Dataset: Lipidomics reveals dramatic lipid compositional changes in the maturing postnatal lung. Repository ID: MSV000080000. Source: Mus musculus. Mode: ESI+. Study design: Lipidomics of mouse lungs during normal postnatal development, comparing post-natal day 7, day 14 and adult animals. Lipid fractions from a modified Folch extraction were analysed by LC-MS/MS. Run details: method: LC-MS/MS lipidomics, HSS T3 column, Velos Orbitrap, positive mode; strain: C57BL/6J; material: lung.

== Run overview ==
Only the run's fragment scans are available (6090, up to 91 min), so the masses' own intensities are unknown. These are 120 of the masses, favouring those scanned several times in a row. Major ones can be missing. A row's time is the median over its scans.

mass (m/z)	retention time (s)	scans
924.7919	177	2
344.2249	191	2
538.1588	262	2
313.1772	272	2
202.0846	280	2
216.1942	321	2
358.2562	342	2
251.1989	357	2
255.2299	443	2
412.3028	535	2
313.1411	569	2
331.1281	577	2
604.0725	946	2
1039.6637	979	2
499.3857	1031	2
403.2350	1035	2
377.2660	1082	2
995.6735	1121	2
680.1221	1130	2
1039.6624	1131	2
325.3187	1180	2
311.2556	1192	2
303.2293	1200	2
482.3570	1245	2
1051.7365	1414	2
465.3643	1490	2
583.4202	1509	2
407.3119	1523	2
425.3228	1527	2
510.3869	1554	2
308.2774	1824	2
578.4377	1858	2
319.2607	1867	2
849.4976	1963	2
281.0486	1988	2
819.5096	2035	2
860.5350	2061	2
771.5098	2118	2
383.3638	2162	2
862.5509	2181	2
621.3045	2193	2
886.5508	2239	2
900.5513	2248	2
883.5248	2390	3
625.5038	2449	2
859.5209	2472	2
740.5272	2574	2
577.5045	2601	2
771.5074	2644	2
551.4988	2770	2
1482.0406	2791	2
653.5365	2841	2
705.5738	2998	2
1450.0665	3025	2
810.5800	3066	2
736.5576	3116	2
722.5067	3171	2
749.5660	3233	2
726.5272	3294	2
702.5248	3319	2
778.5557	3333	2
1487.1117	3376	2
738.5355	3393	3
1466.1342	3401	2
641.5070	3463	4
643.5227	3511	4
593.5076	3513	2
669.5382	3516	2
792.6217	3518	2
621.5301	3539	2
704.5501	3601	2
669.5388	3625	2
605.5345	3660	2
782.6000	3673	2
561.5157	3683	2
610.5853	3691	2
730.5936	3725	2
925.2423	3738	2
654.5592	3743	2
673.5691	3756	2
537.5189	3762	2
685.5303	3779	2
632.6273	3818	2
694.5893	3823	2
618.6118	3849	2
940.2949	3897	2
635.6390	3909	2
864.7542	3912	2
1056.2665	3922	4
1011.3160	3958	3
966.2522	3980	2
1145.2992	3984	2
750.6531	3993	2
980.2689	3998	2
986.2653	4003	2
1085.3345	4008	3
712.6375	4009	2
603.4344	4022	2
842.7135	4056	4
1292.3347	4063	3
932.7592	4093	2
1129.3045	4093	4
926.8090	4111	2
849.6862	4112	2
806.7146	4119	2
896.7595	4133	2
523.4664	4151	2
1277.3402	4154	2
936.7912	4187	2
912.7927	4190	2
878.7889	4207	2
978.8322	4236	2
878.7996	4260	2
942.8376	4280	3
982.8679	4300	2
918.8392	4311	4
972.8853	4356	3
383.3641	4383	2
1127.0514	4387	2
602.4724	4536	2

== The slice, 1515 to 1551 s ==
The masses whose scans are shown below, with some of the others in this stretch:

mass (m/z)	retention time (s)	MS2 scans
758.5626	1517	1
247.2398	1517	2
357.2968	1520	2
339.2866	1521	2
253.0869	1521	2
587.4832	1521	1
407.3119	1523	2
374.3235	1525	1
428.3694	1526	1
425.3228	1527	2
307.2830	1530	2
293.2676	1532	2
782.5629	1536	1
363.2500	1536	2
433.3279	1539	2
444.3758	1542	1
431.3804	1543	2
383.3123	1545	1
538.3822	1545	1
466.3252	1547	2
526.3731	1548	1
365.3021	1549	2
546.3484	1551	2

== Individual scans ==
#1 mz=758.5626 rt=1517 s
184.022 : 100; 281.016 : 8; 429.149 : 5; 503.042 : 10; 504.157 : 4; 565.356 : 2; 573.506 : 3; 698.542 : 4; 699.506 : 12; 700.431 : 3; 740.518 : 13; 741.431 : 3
Likely the lipid PC 34:2 (C42H80NO8P, [M+H]+). Estimated probability 0.77.

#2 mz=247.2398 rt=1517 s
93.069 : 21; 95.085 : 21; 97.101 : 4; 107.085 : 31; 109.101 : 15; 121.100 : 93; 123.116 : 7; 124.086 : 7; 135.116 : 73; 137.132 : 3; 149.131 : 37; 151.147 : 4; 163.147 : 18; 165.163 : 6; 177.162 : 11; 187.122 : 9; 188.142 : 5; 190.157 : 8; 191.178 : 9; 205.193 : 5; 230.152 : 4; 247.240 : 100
Composition C18H31+; not identified further. Estimated probability 1.00.

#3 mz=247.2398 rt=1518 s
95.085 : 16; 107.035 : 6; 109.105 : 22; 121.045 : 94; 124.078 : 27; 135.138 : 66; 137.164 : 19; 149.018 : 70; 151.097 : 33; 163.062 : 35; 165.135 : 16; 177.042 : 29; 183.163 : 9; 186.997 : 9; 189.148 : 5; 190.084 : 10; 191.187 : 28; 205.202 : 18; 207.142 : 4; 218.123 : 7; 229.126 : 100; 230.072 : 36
Composition C18H31+; not identified further. A better scan would help confirm this. Much of the strong signal is not assigned to this ion.

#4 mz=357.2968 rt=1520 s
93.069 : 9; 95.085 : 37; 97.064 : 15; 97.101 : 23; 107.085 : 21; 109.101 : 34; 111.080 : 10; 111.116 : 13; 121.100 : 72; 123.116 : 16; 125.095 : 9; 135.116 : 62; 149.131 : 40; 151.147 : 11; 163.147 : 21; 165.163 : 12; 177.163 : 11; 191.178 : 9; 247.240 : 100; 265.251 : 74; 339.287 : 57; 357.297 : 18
C21H40O4, seen as [M+H]+: MG 18:1.

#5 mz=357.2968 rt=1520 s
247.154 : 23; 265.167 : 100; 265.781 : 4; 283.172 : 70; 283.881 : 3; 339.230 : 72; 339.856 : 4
Composition C21H41O4+; not identified further. A better scan would help confirm this. Much of the strong signal is not assigned to this ion.

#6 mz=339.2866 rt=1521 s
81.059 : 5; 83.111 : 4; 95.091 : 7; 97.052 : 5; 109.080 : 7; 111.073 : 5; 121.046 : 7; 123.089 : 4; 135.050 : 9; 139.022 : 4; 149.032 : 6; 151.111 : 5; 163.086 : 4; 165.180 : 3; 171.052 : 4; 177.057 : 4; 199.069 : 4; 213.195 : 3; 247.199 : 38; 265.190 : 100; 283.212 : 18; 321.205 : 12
Composition C21H39O3+; not identified further. A better scan would help confirm this. Much of the strong signal is not assigned to this ion.

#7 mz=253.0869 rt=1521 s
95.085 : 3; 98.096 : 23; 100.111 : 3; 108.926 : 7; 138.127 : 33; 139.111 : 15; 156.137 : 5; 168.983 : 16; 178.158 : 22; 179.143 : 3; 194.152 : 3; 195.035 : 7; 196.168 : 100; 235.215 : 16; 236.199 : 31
Small ions: 139.111 C9H15O+.

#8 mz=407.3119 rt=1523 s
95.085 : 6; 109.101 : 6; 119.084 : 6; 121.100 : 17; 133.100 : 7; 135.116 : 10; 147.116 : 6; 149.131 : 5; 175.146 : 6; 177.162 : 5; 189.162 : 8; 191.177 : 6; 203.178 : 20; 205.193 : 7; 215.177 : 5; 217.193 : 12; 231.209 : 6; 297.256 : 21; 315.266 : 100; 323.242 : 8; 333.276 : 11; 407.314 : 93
Ion C25H43O4+, likely [M+H]+ of C25H42O4; structure open. Estimated probability 0.98.

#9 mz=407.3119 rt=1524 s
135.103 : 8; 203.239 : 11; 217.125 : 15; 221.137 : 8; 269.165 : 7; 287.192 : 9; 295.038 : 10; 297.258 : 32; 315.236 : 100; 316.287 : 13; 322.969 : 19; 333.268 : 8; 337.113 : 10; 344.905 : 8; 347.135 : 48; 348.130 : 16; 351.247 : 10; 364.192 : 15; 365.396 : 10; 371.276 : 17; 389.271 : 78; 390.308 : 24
Composition C25H43O4+; not identified further. A better scan would help confirm this. Much of the strong signal is not assigned to this ion.

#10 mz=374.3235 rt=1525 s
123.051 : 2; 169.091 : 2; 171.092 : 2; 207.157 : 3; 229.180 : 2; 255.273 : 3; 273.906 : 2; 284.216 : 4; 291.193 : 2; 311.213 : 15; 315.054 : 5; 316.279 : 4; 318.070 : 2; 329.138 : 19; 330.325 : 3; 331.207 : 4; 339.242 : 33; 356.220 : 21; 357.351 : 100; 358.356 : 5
Ion formula probably C21H44NO4+. Much of the strong signal is not assigned to this ion.

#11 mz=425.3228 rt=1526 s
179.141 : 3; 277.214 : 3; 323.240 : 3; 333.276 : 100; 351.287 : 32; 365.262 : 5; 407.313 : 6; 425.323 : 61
Ion C25H45O5+, likely [M+H]+ of C25H44O5; structure open. Estimated probability 0.97.
Ranked candidates for C25H44O5 [M+H]+:
CCCCCc1oc(CCCCCCCCCCC(=O)OCC(O)CO)c(C)c1C (in silico) (0.16)
CCCCCc1oc(CCCCCCCCCCC(=O)OC(CO)CO)c(C)c1C (in silico) (0.05)
something else (0.79)

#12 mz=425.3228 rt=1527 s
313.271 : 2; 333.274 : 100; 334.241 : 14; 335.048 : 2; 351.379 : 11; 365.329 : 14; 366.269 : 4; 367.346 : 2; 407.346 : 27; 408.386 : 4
Composition C25H45O5+; not identified further. A better scan would help confirm this. Much of the strong signal is not assigned to this ion.

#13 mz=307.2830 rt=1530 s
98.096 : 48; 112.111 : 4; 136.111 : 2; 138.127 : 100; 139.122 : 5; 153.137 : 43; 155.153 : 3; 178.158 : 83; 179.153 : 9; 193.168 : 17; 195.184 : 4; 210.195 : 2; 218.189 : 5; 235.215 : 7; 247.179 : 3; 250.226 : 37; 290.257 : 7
Ion C18H35N4+, likely [M+H]+ of C18H34N4; structure open. Estimated probability 0.99.
Ranked candidates for C18H34N4 [M+H]+:
CC1(C)CC(=NN=C2CC(C)(C)NC(C)(C)C2)CC(C)(C)N1 (0.22)
CCC1CC(=NN=C2CC(C)(C)NC(C)(C)C2)CC(C)(C)N1 (0.09)
something else (0.69)

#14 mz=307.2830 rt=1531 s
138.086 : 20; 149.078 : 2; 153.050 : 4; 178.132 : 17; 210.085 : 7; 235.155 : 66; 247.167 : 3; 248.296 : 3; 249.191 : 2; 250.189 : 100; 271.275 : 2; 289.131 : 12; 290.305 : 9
Composition C18H35N4+; not identified further. A better scan would help confirm this. Much of the strong signal is not assigned to this ion.

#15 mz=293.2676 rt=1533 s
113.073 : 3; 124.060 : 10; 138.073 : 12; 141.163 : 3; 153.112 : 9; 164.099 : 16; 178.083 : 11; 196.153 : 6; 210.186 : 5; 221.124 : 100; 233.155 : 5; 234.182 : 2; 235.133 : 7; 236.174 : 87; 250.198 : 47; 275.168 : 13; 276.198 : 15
Composition C17H33N4+; not identified further. A better scan would help confirm this. Much of the strong signal is not assigned to this ion.

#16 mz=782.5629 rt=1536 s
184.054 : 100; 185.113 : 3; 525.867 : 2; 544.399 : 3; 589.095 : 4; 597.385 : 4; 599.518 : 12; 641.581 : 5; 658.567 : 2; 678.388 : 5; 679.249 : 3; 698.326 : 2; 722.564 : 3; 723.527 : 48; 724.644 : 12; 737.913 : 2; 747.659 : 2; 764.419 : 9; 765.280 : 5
Ion formula probably C44H81NO8P+. Much of the strong signal is not assigned to this ion.

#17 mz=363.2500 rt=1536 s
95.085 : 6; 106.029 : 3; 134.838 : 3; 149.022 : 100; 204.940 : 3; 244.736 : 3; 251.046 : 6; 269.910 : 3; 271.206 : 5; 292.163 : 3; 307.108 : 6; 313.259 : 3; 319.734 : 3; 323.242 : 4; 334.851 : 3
Small ions: 95.085 C7H11+. Candidate ion formulas, none certain: C22H35O4+, score 0.25.

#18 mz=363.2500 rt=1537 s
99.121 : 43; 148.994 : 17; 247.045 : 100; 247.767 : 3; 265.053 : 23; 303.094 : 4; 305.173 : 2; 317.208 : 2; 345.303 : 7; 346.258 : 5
Composition C22H35O4+; not identified further. A better scan would help confirm this. Much of the strong signal is not assigned to this ion.

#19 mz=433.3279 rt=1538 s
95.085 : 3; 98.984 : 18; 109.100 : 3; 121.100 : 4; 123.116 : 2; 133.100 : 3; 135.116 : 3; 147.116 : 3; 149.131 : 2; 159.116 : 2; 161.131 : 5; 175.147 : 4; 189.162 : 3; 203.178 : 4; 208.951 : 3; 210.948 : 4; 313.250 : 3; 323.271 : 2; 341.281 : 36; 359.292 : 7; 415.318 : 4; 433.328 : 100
Ion C27H45O4+, likely [M+H]+ of C27H44O4; structure open. Estimated probability 0.77.

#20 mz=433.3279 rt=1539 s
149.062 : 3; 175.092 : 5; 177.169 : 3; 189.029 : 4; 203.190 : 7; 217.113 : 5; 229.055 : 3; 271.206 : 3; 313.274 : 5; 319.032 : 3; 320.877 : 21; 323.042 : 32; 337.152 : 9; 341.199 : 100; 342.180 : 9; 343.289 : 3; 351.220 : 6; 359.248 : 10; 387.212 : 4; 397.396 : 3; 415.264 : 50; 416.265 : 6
Composition C27H45O4+; not identified further. A better scan would help confirm this. Much of the strong signal is not assigned to this ion.

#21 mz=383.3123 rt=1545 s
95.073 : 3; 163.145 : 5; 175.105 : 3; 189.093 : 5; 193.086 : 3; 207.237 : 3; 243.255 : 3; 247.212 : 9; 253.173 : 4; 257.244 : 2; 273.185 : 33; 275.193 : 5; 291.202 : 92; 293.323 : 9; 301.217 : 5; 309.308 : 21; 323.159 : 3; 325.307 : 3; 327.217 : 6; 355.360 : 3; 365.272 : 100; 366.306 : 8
Composition C23H43O4+; not identified further. A better scan would help confirm this. Much of the strong signal is not assigned to this ion.

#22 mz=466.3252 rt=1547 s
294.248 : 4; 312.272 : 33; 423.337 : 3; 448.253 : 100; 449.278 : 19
Composition C23H49NO6P+; not identified further. A better scan would help confirm this. Much of the strong signal is not assigned to this ion.

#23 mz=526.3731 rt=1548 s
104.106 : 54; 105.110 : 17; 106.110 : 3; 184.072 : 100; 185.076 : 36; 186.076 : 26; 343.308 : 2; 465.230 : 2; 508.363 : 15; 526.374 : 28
Mass differences fit H2O to 508.363. Composition C26H55NO7P+; not identified further. What was isolated is the M+2 isotope of that ion. Estimated probability 0.95.

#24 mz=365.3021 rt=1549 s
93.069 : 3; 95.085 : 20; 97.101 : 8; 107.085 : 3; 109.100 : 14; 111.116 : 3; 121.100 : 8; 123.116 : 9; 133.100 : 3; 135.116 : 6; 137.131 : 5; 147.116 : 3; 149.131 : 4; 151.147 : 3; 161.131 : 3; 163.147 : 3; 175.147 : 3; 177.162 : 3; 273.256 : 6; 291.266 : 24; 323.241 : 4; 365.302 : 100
Tentatively the lipid MG 20:2 (C23H42O4, [M+H-H2O]+). Estimated probability 0.50.

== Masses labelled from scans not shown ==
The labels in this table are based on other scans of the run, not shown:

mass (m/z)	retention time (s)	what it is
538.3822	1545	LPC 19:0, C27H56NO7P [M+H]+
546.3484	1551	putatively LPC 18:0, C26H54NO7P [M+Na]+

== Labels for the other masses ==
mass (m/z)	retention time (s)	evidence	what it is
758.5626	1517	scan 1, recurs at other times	likely PC 34:2, C42H80NO8P [M+H]+ (perhaps background, or a peak's tail)
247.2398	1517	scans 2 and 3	C18H31+
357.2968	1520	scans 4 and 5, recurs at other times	putatively MG 18:1, C21H40O4 [M+H]+ (perhaps background, or a peak's tail)
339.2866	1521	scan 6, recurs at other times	probably C21H39O3+ (the spectrum may be mixed) (perhaps background, or a peak's tail)
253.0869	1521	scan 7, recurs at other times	unlabelled (perhaps background, or a peak's tail)
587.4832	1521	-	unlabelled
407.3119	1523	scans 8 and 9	probably C25H42O4 [M+H]+
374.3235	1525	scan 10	tentatively C21H44NO4+ (the spectrum may be mixed)
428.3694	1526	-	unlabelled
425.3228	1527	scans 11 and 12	probably C25H44O5 [M+H]+
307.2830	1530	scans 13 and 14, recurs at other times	probably C18H34N4 [M+H]+ (perhaps background, or a peak's tail)
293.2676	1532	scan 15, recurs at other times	probably C17H33N4+ (the spectrum may be mixed) (perhaps background, or a peak's tail)
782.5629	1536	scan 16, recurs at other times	tentatively C44H81NO8P+ (the spectrum may be mixed) (perhaps background, or a peak's tail)
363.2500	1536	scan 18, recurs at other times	probably C22H35O4+ (the spectrum may be mixed) (perhaps background, or a peak's tail)
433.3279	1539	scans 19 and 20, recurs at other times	probably C27H44O4 [M+H]+ (perhaps background, or a peak's tail)
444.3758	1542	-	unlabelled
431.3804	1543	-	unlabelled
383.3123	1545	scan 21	probably C23H43O4+ (the spectrum may be mixed)
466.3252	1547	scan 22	probably C23H49NO6P+ (the spectrum may be mixed)
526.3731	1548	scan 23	perhaps an isotope peak of C26H55NO7P+
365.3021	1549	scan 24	tentatively MG 20:2, C23H42O4 [M+H-H2O]+